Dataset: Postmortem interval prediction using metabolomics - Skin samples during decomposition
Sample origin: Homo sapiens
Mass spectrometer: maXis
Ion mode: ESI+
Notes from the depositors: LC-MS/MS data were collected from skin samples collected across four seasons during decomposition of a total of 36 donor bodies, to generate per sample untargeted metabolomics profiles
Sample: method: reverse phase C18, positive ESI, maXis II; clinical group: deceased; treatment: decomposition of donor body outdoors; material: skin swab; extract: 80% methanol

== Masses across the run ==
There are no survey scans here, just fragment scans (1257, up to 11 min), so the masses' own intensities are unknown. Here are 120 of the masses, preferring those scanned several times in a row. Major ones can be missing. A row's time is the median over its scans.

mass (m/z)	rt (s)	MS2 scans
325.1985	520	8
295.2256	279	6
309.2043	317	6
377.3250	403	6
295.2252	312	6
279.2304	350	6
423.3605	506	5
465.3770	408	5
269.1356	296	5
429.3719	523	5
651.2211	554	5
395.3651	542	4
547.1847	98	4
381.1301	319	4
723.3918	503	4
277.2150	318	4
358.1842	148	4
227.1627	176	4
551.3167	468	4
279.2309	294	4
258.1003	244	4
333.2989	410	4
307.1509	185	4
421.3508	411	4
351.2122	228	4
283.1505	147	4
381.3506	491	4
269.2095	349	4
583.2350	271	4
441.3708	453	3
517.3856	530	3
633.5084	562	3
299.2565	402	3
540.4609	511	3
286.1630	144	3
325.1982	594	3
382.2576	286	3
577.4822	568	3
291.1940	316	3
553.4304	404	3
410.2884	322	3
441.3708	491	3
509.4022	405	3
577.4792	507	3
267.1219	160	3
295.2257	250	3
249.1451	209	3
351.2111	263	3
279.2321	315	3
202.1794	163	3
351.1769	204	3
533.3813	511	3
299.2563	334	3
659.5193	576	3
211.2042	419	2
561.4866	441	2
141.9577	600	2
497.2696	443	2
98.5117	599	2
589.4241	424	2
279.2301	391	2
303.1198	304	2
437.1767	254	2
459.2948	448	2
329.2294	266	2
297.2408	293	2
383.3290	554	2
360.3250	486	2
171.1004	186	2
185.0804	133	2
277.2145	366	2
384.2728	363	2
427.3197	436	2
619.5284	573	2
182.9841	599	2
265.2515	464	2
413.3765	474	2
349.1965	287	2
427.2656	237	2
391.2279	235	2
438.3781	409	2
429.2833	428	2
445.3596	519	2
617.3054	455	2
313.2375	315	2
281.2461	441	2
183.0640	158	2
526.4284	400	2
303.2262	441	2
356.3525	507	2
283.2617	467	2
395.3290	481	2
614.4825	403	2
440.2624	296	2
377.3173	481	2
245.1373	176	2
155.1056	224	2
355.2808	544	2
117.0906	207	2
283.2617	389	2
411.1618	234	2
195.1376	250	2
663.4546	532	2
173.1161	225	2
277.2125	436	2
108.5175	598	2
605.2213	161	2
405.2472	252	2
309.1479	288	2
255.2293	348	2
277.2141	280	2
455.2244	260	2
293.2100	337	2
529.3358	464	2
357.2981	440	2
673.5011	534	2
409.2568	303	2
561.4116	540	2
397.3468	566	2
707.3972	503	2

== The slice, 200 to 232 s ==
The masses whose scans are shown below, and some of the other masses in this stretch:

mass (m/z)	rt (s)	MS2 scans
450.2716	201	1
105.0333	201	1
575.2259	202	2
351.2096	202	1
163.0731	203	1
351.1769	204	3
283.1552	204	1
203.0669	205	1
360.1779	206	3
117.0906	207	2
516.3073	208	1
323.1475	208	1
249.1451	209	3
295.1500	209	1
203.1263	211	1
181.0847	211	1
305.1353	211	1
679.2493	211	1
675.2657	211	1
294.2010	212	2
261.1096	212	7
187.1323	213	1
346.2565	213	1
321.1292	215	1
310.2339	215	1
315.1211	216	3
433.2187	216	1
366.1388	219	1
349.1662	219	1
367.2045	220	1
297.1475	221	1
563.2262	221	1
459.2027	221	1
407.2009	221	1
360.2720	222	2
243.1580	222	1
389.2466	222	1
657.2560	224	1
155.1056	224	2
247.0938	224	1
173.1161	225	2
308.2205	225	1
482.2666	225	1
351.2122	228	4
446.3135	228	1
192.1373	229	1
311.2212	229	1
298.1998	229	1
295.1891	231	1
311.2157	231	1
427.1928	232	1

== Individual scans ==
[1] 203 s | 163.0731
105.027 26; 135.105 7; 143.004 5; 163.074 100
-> Ion formula C10H11O2+; adduct and structure open. A better scan would help confirm this.

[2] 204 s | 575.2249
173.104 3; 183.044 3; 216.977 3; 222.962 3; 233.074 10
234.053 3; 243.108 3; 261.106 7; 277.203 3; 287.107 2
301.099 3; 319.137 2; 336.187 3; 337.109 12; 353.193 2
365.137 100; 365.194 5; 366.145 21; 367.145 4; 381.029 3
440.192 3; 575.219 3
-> Ion C31H36NaO9+, likely [M+Na]+ of C31H36O9; structure open. A better scan would help confirm this. (p = 0.73).
Peak formulas, by exact mass: 337.109: C20H17O5+

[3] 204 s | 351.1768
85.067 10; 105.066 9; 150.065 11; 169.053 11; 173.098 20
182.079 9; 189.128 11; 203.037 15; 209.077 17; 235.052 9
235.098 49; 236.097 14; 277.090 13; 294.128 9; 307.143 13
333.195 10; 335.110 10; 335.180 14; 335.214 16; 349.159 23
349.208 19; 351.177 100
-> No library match. Candidate ion formulas, none certain: C14H27N2O8+, score 0.08.

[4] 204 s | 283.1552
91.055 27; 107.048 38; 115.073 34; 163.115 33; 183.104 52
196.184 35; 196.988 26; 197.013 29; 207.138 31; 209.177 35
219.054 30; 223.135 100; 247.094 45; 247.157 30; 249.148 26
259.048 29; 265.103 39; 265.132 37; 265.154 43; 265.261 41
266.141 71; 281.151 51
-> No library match. No confident formula. Losses from the precursor: C2H4O2 to 223.135. Fragments with one fitting formula: 91.055 C7H7+. Often a marker: 91.055 (benzyl or tropylium); isomers are possible.

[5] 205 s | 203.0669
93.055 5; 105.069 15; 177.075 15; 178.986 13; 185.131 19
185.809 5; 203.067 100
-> Best ion formula, uncertain: C10H12NaO3+. This ion alone may not settle the call.

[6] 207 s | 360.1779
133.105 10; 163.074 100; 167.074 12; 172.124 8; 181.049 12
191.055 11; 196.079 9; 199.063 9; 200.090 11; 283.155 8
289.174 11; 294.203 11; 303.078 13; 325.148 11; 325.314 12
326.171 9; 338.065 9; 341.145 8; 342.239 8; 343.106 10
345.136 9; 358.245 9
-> Ion C20H26NO5+, likely [M+H]+ of C20H25NO5; structure open. A better scan would help confirm this. (p = 0.76).
Peak formulas, by exact mass: 283.155: C15H23O5+ (C5H3N lost) | 200.090: C9H14NO4+ | 181.049: C9H9O4+ | 163.074: C10H11O2+

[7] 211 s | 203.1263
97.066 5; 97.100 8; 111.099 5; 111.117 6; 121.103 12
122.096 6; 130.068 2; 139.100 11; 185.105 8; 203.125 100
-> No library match. No confident formula. Fragments with one fitting formula: 111.117 C8H15+, 97.100 C7H13+.

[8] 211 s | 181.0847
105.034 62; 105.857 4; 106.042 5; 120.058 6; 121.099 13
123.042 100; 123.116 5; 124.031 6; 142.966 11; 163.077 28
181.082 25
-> Ion formula C10H13O3+; adduct and structure open. A better scan would help confirm this.

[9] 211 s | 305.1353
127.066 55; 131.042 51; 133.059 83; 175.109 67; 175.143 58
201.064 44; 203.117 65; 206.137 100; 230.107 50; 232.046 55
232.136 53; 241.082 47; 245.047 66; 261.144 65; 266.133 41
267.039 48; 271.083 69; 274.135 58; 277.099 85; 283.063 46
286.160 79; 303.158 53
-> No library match. No confident formula. Losses from the precursor: CO2 to 261.144, C2H5NO2 to 230.107.

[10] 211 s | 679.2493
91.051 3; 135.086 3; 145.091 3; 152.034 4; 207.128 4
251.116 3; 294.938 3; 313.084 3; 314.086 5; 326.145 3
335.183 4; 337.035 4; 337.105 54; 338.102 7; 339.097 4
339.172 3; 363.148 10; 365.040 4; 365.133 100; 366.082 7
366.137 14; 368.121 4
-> Best ion formula, uncertain: C35H35N8O5S+. A better scan would help confirm this. (p = 0.61).
Ranked candidates for C35H34N8O5S [M+H]+: 16% [C-]#[N+]C(=Cc1cc2c(s1)-c1ccc(N(C)CCOC(=O)NCc3ccc(COc4nc(N)nc5nc[nH]c45)cc3)cc1C2(C)C)C(=O)OC | 9% COC(=O)C(C#N)=Cc1cc2c(s1)-c1ccc(N(C)CCOC(=O)NCc3ccc(COc4nc(N)nc5nc[nH]c45)cc3)cc1C2(C)C | 75% something else
Peak formulas, by exact mass: 207.128: C7H19N4OS+ | 152.034: C7H6NO3+

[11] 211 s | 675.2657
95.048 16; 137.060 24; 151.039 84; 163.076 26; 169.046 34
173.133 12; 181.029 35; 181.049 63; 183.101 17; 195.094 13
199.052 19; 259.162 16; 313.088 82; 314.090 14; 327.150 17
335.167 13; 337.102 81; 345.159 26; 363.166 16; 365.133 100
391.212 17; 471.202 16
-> Best ion formula, uncertain: C34H43O14+. (p = 0.58).
Ranked candidates for C34H42O14 [M+H]+: 17% COc1cc(CC(CO)C(CO)Cc2ccc(OC3OC(COC(=O)c4ccc(O)c(OC)c4)C(O)C(O)C3O)c(OC)c2)ccc1O | 83% something else
Peak formulas, by exact mass: 471.202: C26H31O8+ | 391.212: C22H31O6+ | 363.166: C16H27O9+ | 313.088: C21H13O3+ | 183.101: C10H15O3+ | 181.049: C9H9O4+ | 173.133: C13H17+ | 163.076: C10H11O2+ | 151.039: C8H7O3+ | 137.060: C8H9O2+ | 95.048: C6H7O+

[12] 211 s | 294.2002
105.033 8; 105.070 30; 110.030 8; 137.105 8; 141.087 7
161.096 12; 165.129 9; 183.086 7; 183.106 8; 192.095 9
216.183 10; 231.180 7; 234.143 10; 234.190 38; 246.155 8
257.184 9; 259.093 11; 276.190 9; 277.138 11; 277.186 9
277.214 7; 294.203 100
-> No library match. No confident formula. Losses from the precursor: H2O to 276.190.

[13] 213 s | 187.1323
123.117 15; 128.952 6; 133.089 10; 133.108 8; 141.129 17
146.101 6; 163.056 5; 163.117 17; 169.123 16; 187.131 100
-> Ion C10H19O3+, likely [M+H]+ of C10H18O3; structure open.

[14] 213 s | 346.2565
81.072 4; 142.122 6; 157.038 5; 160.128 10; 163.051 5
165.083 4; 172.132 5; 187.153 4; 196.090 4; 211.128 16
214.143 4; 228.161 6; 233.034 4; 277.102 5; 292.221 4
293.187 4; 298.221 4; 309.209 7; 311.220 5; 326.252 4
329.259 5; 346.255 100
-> Best ion formula, uncertain: C18H36NO5+. A better scan would help confirm this.

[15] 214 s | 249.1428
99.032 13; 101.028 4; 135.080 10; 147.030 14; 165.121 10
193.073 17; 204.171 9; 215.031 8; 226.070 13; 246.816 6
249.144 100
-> Best ion formula, uncertain: C13H22NaO3+. This ion alone may not settle the call.

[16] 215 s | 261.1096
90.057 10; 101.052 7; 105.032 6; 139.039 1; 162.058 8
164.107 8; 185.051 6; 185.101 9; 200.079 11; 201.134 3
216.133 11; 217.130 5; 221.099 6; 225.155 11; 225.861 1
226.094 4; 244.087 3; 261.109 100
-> Best ion formula, uncertain: C13H18NaO4+. This ion alone may not settle the call.

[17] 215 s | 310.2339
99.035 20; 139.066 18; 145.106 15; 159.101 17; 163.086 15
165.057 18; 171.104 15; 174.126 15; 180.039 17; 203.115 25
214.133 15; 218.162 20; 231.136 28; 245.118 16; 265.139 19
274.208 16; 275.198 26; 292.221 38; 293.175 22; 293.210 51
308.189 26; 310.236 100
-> Best ion formula, uncertain: C18H32NO3+. A better scan would help confirm this.

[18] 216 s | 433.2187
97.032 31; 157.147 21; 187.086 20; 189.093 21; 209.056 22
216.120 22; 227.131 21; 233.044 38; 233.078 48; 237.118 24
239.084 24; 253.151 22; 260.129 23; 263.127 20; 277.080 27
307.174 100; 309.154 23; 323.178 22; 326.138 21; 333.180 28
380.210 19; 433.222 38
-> Ion formula C24H33O7+; adduct and structure open. A better scan would help confirm this. Some main peaks are unassigned, so the spectrum may be mixed.

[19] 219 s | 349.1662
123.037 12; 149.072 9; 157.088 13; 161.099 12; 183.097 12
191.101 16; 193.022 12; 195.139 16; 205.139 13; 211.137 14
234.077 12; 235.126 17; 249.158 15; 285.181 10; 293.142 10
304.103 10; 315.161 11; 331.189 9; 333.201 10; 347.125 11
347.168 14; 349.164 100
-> Best ion formula, uncertain: C19H25O6+. This spectrum alone may not be enough to confirm it.

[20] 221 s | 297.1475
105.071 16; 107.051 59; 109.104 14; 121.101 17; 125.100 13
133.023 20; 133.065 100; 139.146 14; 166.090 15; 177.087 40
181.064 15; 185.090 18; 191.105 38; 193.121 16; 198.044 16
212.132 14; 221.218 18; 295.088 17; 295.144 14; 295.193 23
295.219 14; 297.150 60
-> Best ion formula, uncertain: C19H21O3+.

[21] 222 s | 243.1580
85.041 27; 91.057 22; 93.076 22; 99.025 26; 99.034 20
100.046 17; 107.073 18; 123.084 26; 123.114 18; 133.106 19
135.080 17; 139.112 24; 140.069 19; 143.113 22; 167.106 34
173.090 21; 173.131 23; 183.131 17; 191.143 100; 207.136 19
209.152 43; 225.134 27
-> Best ion formula, uncertain: C13H23O4+. A better scan would help confirm this. Some main peaks are unassigned, so the spectrum may be mixed.

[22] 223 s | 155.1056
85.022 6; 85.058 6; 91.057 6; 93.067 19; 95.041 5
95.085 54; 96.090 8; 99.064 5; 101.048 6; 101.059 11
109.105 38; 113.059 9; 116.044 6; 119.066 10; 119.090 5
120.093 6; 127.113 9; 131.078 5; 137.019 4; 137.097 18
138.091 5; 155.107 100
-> Ion formula C9H15O2+; adduct and structure open. A better scan would help confirm this. (p = 0.98).
Ranked candidates for C9H14O2 [M+H]+: 12% Godecke, O=C1CC2(CCCCC2)CO1 | 10% Octahydrocoumarin, trans-(-)-, O=C1CCC2CCCCC2O1 | 5% 5-(1-methylcyclobutyl)oxolan-2-one, CC1(C2CCC(=O)O2)CCC1 | 73% something else
Peak formulas, by exact mass: 155.107: precursor | 137.097: C9H13O+ (H2O lost) | 127.113: C8H15O+ (CO lost) | 113.059: C6H9O2+ (C3H6 lost) | 101.059: C5H9O2+ (C4H6 lost) | 95.085: C7H11+ (C2H4O2 lost)

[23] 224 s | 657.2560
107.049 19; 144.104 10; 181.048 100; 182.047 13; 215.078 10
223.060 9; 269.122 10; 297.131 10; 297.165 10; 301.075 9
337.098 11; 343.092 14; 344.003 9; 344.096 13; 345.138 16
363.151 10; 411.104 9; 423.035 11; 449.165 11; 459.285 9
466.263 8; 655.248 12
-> Ion C34H41O13+, likely [M+H]+ of C34H40O13; structure open. A better scan would help confirm this. (p = 0.72).
Peak formulas, by exact mass: 449.165: C19H29O12+ | 411.104: C22H19O8+ | 363.151: C12H27O12+ | 345.138: C12H25O11+ | 301.075: C9H17O11+ | 297.165: C23H21+ | 297.131: C15H21O6+ | 269.122: C10H21O8+ | 223.060: C11H11O5+ | 215.078: C6H15O8+ | 181.048: C9H9O4+ | 107.049: C7H7O+

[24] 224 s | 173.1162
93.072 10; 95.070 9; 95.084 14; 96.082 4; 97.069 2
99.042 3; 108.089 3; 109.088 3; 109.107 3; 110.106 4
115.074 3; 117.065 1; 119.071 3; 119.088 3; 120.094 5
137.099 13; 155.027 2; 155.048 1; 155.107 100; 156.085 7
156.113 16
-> Ion C9H17O3+, likely [M+H]+ of C9H16O3; structure open. A better scan would help confirm this. (p = 0.92).
Ranked candidates for C9H16O3 [M+H]+: 22% Hexacyclonate, O=C(O)CC1(CO)CCCCC1 | 8% 6-(2-hydroxybutyl)oxan-2-one, CCC(O)CC1CCCC(=O)O1 | 7% FA 9:1+1O, O=CCCCCCCCC(=O)O | 6% 8-oxo-nonanoic acid, CC(=O)CCCCCCC(=O)O | 57% something else
Peak formulas, by exact mass: 155.107: C9H15O2+ (H2O lost) | 95.084: C7H11+ (C2H6O3 lost)

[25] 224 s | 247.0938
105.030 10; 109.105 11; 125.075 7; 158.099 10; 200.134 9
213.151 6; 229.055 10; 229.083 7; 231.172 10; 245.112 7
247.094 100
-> Best ion formula, uncertain: C12H16NaO4+. This ion alone may not settle the call.

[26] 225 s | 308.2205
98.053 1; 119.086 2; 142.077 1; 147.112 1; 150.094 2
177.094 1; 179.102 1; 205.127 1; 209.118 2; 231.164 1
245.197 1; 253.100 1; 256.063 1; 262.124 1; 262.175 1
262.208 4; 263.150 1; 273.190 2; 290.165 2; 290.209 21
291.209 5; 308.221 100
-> Best ion formula, uncertain: C18H30NO3+. (p = 0.60).
Peak formulas, by exact mass: 308.221: precursor | 290.209: C18H28NO2+ (H2O lost) | 209.118: C12H17O3+ (C6H13N lost) | 119.086: C9H11+

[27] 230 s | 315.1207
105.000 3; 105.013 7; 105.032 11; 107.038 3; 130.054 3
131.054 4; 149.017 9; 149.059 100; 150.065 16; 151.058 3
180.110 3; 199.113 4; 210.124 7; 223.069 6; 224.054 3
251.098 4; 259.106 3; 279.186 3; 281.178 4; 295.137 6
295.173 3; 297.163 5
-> [M+H]+ of C18H18O5; a weak lead is Diethylene glycol dibenzoate, O=C(OCCOCCOC(=O)c1ccccc1)c1ccccc1 or something close to it. (p = 0.58).
Ranked candidates for C18H18O5 [M+H]+: 43% Diethylene glycol dibenzoate, O=C(OCCOCCOC(=O)c1ccccc1)c1ccccc1 | 57% something else
Peak formulas, by exact mass: 199.113: C14H15O+ | 149.059: C9H9O2+ | 105.032: C7H5O+

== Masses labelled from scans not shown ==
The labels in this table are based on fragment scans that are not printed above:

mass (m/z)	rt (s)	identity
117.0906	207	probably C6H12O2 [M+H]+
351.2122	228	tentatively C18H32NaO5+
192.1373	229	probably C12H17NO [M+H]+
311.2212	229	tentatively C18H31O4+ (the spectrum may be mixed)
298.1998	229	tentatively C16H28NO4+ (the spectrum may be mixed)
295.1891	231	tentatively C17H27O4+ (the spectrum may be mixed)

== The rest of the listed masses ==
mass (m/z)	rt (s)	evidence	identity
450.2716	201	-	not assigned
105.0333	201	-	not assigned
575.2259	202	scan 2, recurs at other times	probably C31H36O9 [M+Na]+ (perhaps background, or a peak's tail)
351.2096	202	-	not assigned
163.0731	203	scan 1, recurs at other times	probably C10H11O2+ (perhaps background, or a peak's tail)
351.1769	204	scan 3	not assigned
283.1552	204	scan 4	not assigned
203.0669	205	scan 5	tentatively C10H12NaO3+
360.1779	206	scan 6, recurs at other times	probably C20H25NO5 [M+H]+ (perhaps background, or a peak's tail)
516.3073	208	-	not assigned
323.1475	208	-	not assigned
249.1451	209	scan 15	tentatively C13H22NaO3+
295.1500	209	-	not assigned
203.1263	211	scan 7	not assigned
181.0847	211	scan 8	probably C10H13O3+
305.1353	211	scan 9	not assigned
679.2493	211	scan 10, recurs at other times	tentatively C35H35N8O5S+ (perhaps background, or a peak's tail)
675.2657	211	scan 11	tentatively C34H43O14+
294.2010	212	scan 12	not assigned
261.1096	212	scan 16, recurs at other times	tentatively C13H18NaO4+ (perhaps background, or a peak's tail)
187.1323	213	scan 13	probably C10H18O3 [M+H]+
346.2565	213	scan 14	tentatively C18H36NO5+
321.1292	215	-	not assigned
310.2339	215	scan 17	tentatively C18H32NO3+
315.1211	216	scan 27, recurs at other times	tentatively Diethylene glycol dibenzoate or an isomer, C18H18O5 [M+H]+, usually a lab contaminant (perhaps background, or a peak's tail)
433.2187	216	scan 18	probably C24H33O7+ (the spectrum may be mixed)
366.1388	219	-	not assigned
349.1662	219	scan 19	tentatively C19H25O6+
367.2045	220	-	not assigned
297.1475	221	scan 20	tentatively C19H21O3+
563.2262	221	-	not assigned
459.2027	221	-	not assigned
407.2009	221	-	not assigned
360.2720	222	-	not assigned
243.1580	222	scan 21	tentatively C13H23O4+ (the spectrum may be mixed)
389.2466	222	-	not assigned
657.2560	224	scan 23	probably C34H40O13 [M+H]+
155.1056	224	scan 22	probably C9H15O2+
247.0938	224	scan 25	tentatively C12H16NaO4+
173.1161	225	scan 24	probably C9H16O3 [M+H]+
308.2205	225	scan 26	tentatively C18H30NO3+
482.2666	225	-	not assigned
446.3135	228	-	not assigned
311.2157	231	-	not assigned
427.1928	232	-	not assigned